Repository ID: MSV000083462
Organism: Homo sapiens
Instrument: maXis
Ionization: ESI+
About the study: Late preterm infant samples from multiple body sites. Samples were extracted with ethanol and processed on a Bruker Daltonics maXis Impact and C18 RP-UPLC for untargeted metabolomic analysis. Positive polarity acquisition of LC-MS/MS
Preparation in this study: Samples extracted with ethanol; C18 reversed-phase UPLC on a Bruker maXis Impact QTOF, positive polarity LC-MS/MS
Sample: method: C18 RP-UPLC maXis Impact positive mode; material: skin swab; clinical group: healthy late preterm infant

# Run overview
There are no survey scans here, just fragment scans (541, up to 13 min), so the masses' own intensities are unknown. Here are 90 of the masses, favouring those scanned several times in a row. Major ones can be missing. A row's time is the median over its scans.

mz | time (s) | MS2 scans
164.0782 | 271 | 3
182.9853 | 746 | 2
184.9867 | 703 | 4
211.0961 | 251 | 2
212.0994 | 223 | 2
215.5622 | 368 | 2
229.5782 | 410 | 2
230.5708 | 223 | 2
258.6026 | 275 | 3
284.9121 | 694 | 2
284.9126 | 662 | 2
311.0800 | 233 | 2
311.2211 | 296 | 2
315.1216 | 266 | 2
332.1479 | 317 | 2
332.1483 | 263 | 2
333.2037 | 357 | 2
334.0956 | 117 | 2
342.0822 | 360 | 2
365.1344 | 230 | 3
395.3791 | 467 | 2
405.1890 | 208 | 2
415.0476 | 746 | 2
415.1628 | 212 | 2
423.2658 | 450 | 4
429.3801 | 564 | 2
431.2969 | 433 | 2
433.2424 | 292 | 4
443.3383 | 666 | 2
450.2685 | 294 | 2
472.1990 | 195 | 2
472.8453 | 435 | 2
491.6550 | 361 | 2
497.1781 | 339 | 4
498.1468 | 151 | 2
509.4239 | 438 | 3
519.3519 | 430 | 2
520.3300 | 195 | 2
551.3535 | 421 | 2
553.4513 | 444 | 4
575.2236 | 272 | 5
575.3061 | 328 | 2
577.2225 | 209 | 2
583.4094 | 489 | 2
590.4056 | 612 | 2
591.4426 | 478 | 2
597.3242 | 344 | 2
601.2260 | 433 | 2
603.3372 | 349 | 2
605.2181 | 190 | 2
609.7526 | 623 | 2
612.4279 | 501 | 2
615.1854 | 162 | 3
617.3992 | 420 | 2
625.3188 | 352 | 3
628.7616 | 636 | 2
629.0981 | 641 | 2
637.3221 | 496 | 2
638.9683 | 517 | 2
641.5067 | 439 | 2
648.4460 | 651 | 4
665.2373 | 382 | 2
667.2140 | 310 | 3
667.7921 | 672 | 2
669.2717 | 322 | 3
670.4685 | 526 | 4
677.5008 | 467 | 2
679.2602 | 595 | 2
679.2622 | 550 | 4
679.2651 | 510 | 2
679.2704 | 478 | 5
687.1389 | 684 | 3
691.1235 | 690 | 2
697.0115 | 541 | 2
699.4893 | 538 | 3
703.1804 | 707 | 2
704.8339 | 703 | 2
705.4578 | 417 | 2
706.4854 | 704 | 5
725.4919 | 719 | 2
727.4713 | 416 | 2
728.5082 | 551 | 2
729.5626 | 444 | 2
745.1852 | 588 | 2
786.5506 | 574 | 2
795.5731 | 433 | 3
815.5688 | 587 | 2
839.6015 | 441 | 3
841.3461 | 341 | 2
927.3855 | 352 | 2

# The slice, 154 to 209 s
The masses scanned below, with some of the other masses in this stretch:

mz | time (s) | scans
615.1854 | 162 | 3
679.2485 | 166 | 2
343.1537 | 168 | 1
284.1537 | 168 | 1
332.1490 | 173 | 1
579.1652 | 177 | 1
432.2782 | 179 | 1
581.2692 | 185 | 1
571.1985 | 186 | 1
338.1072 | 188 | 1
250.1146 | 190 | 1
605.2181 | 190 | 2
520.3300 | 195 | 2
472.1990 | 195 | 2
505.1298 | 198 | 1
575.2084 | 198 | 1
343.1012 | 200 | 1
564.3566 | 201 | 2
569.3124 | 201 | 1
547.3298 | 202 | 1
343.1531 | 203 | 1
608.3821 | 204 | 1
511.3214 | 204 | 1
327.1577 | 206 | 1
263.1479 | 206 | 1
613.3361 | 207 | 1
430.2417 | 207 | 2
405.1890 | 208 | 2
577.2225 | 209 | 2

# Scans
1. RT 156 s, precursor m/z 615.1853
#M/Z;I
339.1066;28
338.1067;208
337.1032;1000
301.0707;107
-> Ion formula probably C26H40NaO11S2+. This ion alone may not settle the call. (p = 0.61)

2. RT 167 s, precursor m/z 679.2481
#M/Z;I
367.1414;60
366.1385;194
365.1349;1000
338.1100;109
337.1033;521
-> Formula candidates: C29H43O18+ 0.29. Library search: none.

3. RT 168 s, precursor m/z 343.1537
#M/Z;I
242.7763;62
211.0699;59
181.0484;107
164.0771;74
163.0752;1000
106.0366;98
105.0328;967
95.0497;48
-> Tentatively Di(propylene glycol) dibenzoate, CC(COCC(C)OC(=O)c1ccccc1)OC(=O)c1ccccc1 (C20H22O5, [M+H]+). (p = 0.60). Likely class: Benzene and substituted derivatives.
Peaks:
- 181.0484 C9H9O4+
- 163.0752 C10H11O2+
- 105.0328 C7H5O+
- 95.0497 C6H7O+
Structure candidates for C20H22O5 [M+H]+, most likely first:
- Di(propylene glycol) dibenzoate, CC(COCC(C)OC(=O)c1ccccc1)OC(=O)c1ccccc1 (60%)
- 2-(2-benzoyloxypropoxy)propyl benzoate, CC(COC(=O)c1ccccc1)OCC(C)OC(=O)c1ccccc1 (11%)
- 3-(3-benzoyloxypropoxy)propyl benzoate, O=C(OCCCOCCCOC(=O)c1ccccc1)c1ccccc1 (10%)
- 2-(1-benzoyloxypropan-2-yloxy)propyl benzoate, CC(COC(=O)c1ccccc1)OC(C)COC(=O)c1ccccc1 (9%)
- something else (10%)

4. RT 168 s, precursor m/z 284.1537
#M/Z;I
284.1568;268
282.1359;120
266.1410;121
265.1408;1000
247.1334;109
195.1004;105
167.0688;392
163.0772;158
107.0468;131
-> Ion formula probably C13H24NaO5+. What was isolated is the M+1 isotope of that ion. (p = 0.64)

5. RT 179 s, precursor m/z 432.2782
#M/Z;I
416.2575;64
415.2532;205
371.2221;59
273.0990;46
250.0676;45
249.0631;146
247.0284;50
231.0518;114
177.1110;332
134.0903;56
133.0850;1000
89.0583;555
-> Likely Nonaethylene glycol, OCCOCCOCCOCCOCCOCCOCCOCCOCCO (C18H38O10, [M+NH4]+). (p = 0.85). Likely class: Organooxygen compounds.
Peaks:
- 415.2532 C18H39O10+
- 177.1110 C8H17O4+
- 133.0850 C6H13O3+
- 89.0583 C4H9O2+
Structure candidates for C18H38O10 [M+NH4]+, most likely first:
- Nonaethylene glycol, OCCOCCOCCOCCOCCOCCOCCOCCOCCO (85%)
- something else (15%)

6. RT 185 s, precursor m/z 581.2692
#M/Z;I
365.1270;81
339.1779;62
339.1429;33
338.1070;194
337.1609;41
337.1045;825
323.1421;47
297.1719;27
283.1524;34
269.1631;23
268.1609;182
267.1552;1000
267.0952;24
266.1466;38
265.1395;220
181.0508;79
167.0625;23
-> Likely formula C31H42O9 ([M+Na]+, ion C31H42NaO9+). This scan alone may not settle the call. (p = 0.72).
Peaks:
- 365.1270 C18H21O8+
- 337.1609 C16H26NaO6+
- 267.1552 C13H24NaO4+
- 265.1395 C13H22NaO4+
- 181.0508 C9H9O4+

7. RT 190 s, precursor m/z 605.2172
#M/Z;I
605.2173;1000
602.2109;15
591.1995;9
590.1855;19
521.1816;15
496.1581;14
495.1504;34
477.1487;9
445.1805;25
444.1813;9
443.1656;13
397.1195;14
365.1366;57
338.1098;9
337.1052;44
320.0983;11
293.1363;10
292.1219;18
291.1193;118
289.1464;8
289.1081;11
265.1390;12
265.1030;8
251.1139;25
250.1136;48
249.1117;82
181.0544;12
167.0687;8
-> [M+Na]+ of C28H38O13; a weak lead is COc1cc(C2c3c(cc(OC)c(OC)c3O)CC(CO)C2COC2OC(CO)C(O)C(O)C2O)cc(OC)c1O or something close to it. (p = 0.52).
Peaks:
- 605.2173 C28H38NaO13+ (precursor)
- 591.1995 C27H36NaO13+
- 445.1805 C22H30NaO8+
- 443.1656 C22H28NaO8+
- 365.1366 C20H22NaO5+
- 337.1052 C18H18NaO5+
- 289.1464 C17H21O4+
- 265.1390 C13H22NaO4+

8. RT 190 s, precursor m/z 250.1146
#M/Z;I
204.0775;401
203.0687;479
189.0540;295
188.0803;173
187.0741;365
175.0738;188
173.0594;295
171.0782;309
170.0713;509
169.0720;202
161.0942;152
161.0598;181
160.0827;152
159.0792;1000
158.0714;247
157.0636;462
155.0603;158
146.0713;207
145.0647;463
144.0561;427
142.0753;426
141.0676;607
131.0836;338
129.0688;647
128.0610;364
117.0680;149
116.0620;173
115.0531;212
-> Ion formula probably C14H17O4+. What was isolated is the M+1 isotope of that ion. (p = 0.83)

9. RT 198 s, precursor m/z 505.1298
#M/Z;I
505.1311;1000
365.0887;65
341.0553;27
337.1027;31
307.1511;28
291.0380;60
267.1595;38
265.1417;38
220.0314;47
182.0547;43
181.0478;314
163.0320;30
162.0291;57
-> Likely formula C22H26O12 ([M+Na]+, ion C22H26NaO12+). (p = 0.72).
Peaks:
- 505.1311 C22H26NaO12+ (precursor)
- 337.1027 C18H18NaO5+
- 291.0380 C10H11O10+
Structure candidates for C22H26O12 [M+Na]+, most likely first:
- 4-Hydroxy-2-methoxyphenol 1-O-(6-O-syringoyl)glucoside, COc1cc(O)ccc1OC1OC(COC(=O)c2cc(OC)c(O)c(OC)c2)C(O)C(O)C1O (11%)
- COc1cc(OC2OC(COC(=O)c3cc(OC)c(O)c(OC)c3)C(O)C(O)C2O)ccc1O (10%)
- something else (79%)

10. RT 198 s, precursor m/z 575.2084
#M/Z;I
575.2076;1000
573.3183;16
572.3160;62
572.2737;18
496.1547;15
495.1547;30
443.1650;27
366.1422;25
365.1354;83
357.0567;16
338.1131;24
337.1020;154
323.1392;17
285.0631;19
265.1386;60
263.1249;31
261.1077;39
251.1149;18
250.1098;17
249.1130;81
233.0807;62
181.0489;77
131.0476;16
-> [M+Na]+ of C27H36O12; probably Lyoniside, COc1cc(C2c3c(cc(OC)c(O)c3OC)CC(CO)C2COC2OCC(O)C(O)C2O)cc(OC)c1O or a near isomer. This scan alone may not settle the call. (p = 0.74).
Peaks:
- 575.2076 C27H36NaO12+ (precursor)
- 495.1547 C23H27O12+
- 443.1650 C22H28NaO8+
- 365.1354 C20H22NaO5+
- 357.0567 C16H14NaO8+
- 337.1020 C18H18NaO5+
- 285.0631 C12H13O8+
- 265.1386 C13H22NaO4+
- 263.1249 C13H20NaO4+
- 261.1077 C13H18NaO4+
Structure candidates for C27H36O12 [M+Na]+, most likely first:
- Lyoniside, COc1cc(C2c3c(cc(OC)c(O)c3OC)CC(CO)C2COC2OCC(O)C(O)C2O)cc(OC)c1O (23%)
- COc1cc(C2c3c(cc(OC)c(OC4OCC(O)C(O)C4O)c3OC)CC(CO)C2CO)cc(OC)c1O (4%)
- something else (73%)

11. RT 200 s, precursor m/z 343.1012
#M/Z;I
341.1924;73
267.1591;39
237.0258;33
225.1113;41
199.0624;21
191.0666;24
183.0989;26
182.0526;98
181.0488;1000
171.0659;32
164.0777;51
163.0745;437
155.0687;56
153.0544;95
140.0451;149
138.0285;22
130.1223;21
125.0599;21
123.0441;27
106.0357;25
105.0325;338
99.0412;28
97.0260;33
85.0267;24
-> [M+H-H2O]+ of C15H20O10; a weak lead is COc1cc(C(=O)OCC2OC(O)C(O)C(O)C2O)cc(OC)c1O or something close to it. (p = 0.51).
Peaks:
- 225.1113 C12H17O4+
- 181.0488 C9H9O4+
- 163.0745 C10H11O2+
- 155.0687 C8H11O3+
- 153.0544 C8H9O3+
- 105.0325 C7H5O+
Structure candidates for C15H20O10 [M+H-H2O]+, most likely first:
- COc1cc(C(=O)OCC2OC(O)C(O)C(O)C2O)cc(OC)c1O (42%)
- Benzoic acid + 1O, 2MeO, O-Hex, COc1cc(C(=O)OC2OC(CO)C(O)C(O)C2O)cc(OC)c1O (8%)
- COc1cc(C(=O)OC2C(O)OC(CO)C(O)C2O)cc(OC)c1O (3%)
- COc1cc(C(=O)OC2C(O)C(O)OC(CO)C2O)cc(OC)c1O (in silico) (3%)
- something else (44%)

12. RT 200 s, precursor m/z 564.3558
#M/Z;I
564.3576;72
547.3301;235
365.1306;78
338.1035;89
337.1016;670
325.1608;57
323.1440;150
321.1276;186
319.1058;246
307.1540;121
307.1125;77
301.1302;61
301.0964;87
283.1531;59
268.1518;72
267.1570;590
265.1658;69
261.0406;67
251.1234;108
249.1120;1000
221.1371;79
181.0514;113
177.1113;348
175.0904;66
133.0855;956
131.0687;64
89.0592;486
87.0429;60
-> Likely dodecaethylene glycol, OCCOCCOCCOCCOCCOCCOCCOCCOCCOCCOCCOCCO (C24H50O13, [M+NH4]+). (p = 0.82). Likely class: Organooxygen compounds.
Peaks:
- 564.3576 C24H54NO13+ (precursor)
- 547.3301 C24H51O13+
- 365.1306 C11H25O13+
- 337.1016 C9H21O13+
- 307.1540 C17H23O5+
- 301.1302 C14H21O7+
- 283.1531 C15H23O5+
- 267.1570 C15H23O4+
- 265.1658 C12H25O6+
- 249.1120 C14H17O4+
- 221.1371 C10H21O5+
- 181.0514 C9H9O4+
- 177.1113 C8H17O4+
- 133.0855 C6H13O3+
- 131.0687 C6H11O3+
- 89.0592 C4H9O2+
- 87.0429 C4H7O2+
Structure candidates for C24H50O13 [M+NH4]+, most likely first:
- dodecaethylene glycol, OCCOCCOCCOCCOCCOCCOCCOCCOCCOCCOCCOCCO (82%)
- something else (18%)

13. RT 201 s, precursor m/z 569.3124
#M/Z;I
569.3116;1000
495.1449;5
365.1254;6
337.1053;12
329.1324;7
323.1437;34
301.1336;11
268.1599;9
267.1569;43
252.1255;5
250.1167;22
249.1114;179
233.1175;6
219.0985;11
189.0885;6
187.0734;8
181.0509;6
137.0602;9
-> Comes out with scan 12, and the two masses fit one molecule, C24H50O13, as [M+NH4]+ there and [M+Na]+ here. Likely dodecaethylene glycol, OCCOCCOCCOCCOCCOCCOCCOCCOCCOCCOCCOCCO (C24H50O13, [M+Na]+). This ion alone may not settle the call. (p = 0.75).
Peaks:
- 569.3116 C24H50NaO13+ (precursor)
- 137.0602 C8H9O2+

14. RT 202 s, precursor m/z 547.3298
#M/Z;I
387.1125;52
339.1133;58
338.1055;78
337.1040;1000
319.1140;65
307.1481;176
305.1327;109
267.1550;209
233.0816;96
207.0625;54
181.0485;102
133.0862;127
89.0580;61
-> Comes out with scan 12, and together they fit one molecule, C24H50O13, as [M+NH4]+ there and [M+H]+ here. The ion is then C24H51O13+.

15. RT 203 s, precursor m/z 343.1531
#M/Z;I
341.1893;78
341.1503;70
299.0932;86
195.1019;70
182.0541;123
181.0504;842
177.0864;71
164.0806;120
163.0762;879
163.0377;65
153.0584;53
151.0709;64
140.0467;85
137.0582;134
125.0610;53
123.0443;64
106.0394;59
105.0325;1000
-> Tentatively Di(propylene glycol) dibenzoate, CC(COCC(C)OC(=O)c1ccccc1)OC(=O)c1ccccc1 (C20H22O5, [M+H]+). (p = 0.52). Likely class: Benzene and substituted derivatives.
Peaks:
- 299.0932 C17H15O5+
- 195.1019 C11H15O3+
- 181.0504 C9H9O4+
- 163.0762 C10H11O2+
- 163.0377 C9H7O3+
- 137.0582 C8H9O2+
- 125.0610 C7H9O2+
- 123.0443 C7H7O2+
- 105.0325 C7H5O+
Structure candidates for C20H22O5 [M+H]+, most likely first:
- Di(propylene glycol) dibenzoate, CC(COCC(C)OC(=O)c1ccccc1)OC(=O)c1ccccc1 (52%)
- 2-(2-benzoyloxypropoxy)propyl benzoate, CC(COC(=O)c1ccccc1)OCC(C)OC(=O)c1ccccc1 (13%)
- 3-(3-benzoyloxypropoxy)propyl benzoate, O=C(OCCCOCCCOC(=O)c1ccccc1)c1ccccc1 (12%)
- 3-(2-benzoyloxypropoxy)propyl benzoate, CC(COCCCOC(=O)c1ccccc1)OC(=O)c1ccccc1 (6%)
- something else (17%)

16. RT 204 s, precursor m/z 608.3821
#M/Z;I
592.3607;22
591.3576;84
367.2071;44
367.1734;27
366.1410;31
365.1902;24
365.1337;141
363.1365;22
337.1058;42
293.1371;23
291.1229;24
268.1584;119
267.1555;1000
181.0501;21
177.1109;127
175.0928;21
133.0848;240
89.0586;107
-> Ion formula probably C26H58NO14+. Some main peaks are unassigned, so the spectrum may be mixed.

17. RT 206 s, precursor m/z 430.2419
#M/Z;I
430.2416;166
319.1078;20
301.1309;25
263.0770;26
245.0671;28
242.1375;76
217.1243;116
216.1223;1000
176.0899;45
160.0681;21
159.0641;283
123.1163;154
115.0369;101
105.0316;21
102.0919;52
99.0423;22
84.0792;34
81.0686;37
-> Likely COC(=O)CCC(=O)OCCN1C(C)(C)CC(OC(=O)CCC(=O)OC)CC1(C)C (C21H35NO8, [M+H]+). (p = 0.78). Likely class: Carboxylic acids and derivatives.
Peaks:
- 430.2416 C21H36NO8+ (precursor)
- 242.1375 C12H20NO4+
- 216.1223 C10H18NO4+
- 159.0641 C7H11O4+
- 123.1163 C9H15+
- 102.0919 C5H12NO+
Structure candidates for C21H35NO8 [M+H]+, most likely first:
- COC(=O)CCC(=O)OCCN1C(C)(C)CC(OC(=O)CCC(=O)OC)CC1(C)C (78%)
- something else (22%)

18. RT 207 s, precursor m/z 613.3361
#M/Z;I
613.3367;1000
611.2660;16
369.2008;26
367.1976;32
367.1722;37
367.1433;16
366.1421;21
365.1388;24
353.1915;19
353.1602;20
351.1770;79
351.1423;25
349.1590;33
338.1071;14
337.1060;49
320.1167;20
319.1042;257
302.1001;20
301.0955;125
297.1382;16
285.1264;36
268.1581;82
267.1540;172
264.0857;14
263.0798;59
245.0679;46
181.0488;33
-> Likely HO-PEG13-OH, OCCOCCOCCOCCOCCOCCOCCOCCOCCOCCOCCOCCOCCO (C26H54O14, [M+Na]+). This ion alone may not settle the call. (p = 0.80).
Peaks:
- 613.3367 C26H54NaO14+ (precursor)
- 367.1976 C16H31O9+
- 365.1388 C13H26NaO10+
- 301.0955 C13H17O8+
- 245.0679 C10H13O7+

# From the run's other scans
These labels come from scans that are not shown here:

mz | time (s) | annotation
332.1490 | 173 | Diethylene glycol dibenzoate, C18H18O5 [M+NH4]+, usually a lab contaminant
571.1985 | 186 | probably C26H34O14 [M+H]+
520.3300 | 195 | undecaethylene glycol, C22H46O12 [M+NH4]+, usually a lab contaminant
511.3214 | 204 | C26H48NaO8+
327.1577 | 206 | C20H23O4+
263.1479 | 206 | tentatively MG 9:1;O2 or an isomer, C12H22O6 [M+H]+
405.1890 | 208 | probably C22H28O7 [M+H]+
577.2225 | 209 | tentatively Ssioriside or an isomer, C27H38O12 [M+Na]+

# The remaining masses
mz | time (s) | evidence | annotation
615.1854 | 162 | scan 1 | tentatively C26H40NaO11S2+
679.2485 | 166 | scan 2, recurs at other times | unknown (perhaps background, or a peak's tail)
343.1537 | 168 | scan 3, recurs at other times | tentatively Di(propylene glycol) dibenzoate, C20H22O5 [M+H]+, usually a lab contaminant (perhaps background, or a peak's tail)
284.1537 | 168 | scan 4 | perhaps an isotope peak of C13H24NaO5+
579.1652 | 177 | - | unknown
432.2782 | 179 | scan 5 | likely Nonaethylene glycol, C18H38O10 [M+NH4]+, usually a lab contaminant
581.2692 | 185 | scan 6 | probably C31H42O9 [M+Na]+
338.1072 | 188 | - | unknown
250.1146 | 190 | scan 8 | perhaps an isotope peak of C14H17O4+
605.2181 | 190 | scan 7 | tentatively COc1cc(C2c3c(cc(OC)c(OC)c3O)CC(CO)C2COC2OC(CO)C(O)C(O)C2O)cc(OC)c1O or an isomer, C28H38O13 [M+Na]+
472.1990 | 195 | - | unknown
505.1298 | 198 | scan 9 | probably C22H26O12 [M+Na]+
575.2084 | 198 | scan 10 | likely Lyoniside or an isomer, C27H36O12 [M+Na]+
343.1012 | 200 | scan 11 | tentatively COc1cc(C(=O)OCC2OC(O)C(O)C(O)C2O)cc(OC)c1O or an isomer, C15H20O10 [M+H-H2O]+
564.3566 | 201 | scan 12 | likely dodecaethylene glycol, C24H50O13 [M+NH4]+, usually a lab contaminant
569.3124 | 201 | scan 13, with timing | probably [M+Na]+ of the molecule that gives 564.3566 (likely dodecaethylene glycol), usually a lab contaminant
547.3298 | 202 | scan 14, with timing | probably [M+H]+ of the molecule that gives 564.3566 (likely dodecaethylene glycol), usually a lab contaminant
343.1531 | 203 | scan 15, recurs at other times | tentatively Di(propylene glycol) dibenzoate, C20H22O5 [M+H]+, usually a lab contaminant (perhaps background, or a peak's tail)
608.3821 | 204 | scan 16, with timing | probably [M+NH4]+ of the molecule that gives 613.3361 (likely HO-PEG13-OH), usually a lab contaminant
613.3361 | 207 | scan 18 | likely HO-PEG13-OH, C26H54O14 [M+Na]+, usually a lab contaminant
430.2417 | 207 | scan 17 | likely COC(=O)CCC(=O)OCCN1C(C)(C)CC(OC(=O)CCC(=O)OC)CC1(C)C, C21H35NO8 [M+H]+, usually a lab contaminant

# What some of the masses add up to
- At 201 s, 3 masses probably come from one molecule, likely dodecaethylene glycol (C24H50O13), usually a lab contaminant: 564.3566 [M+NH4]+, 547.3298 [M+H]+ and 569.3124 [M+Na]+.
- At 207 s, 2 masses probably come from one molecule, likely HO-PEG13-OH (C26H54O14), usually a lab contaminant: 613.3361 [M+Na]+ and 608.3821 [M+NH4]+.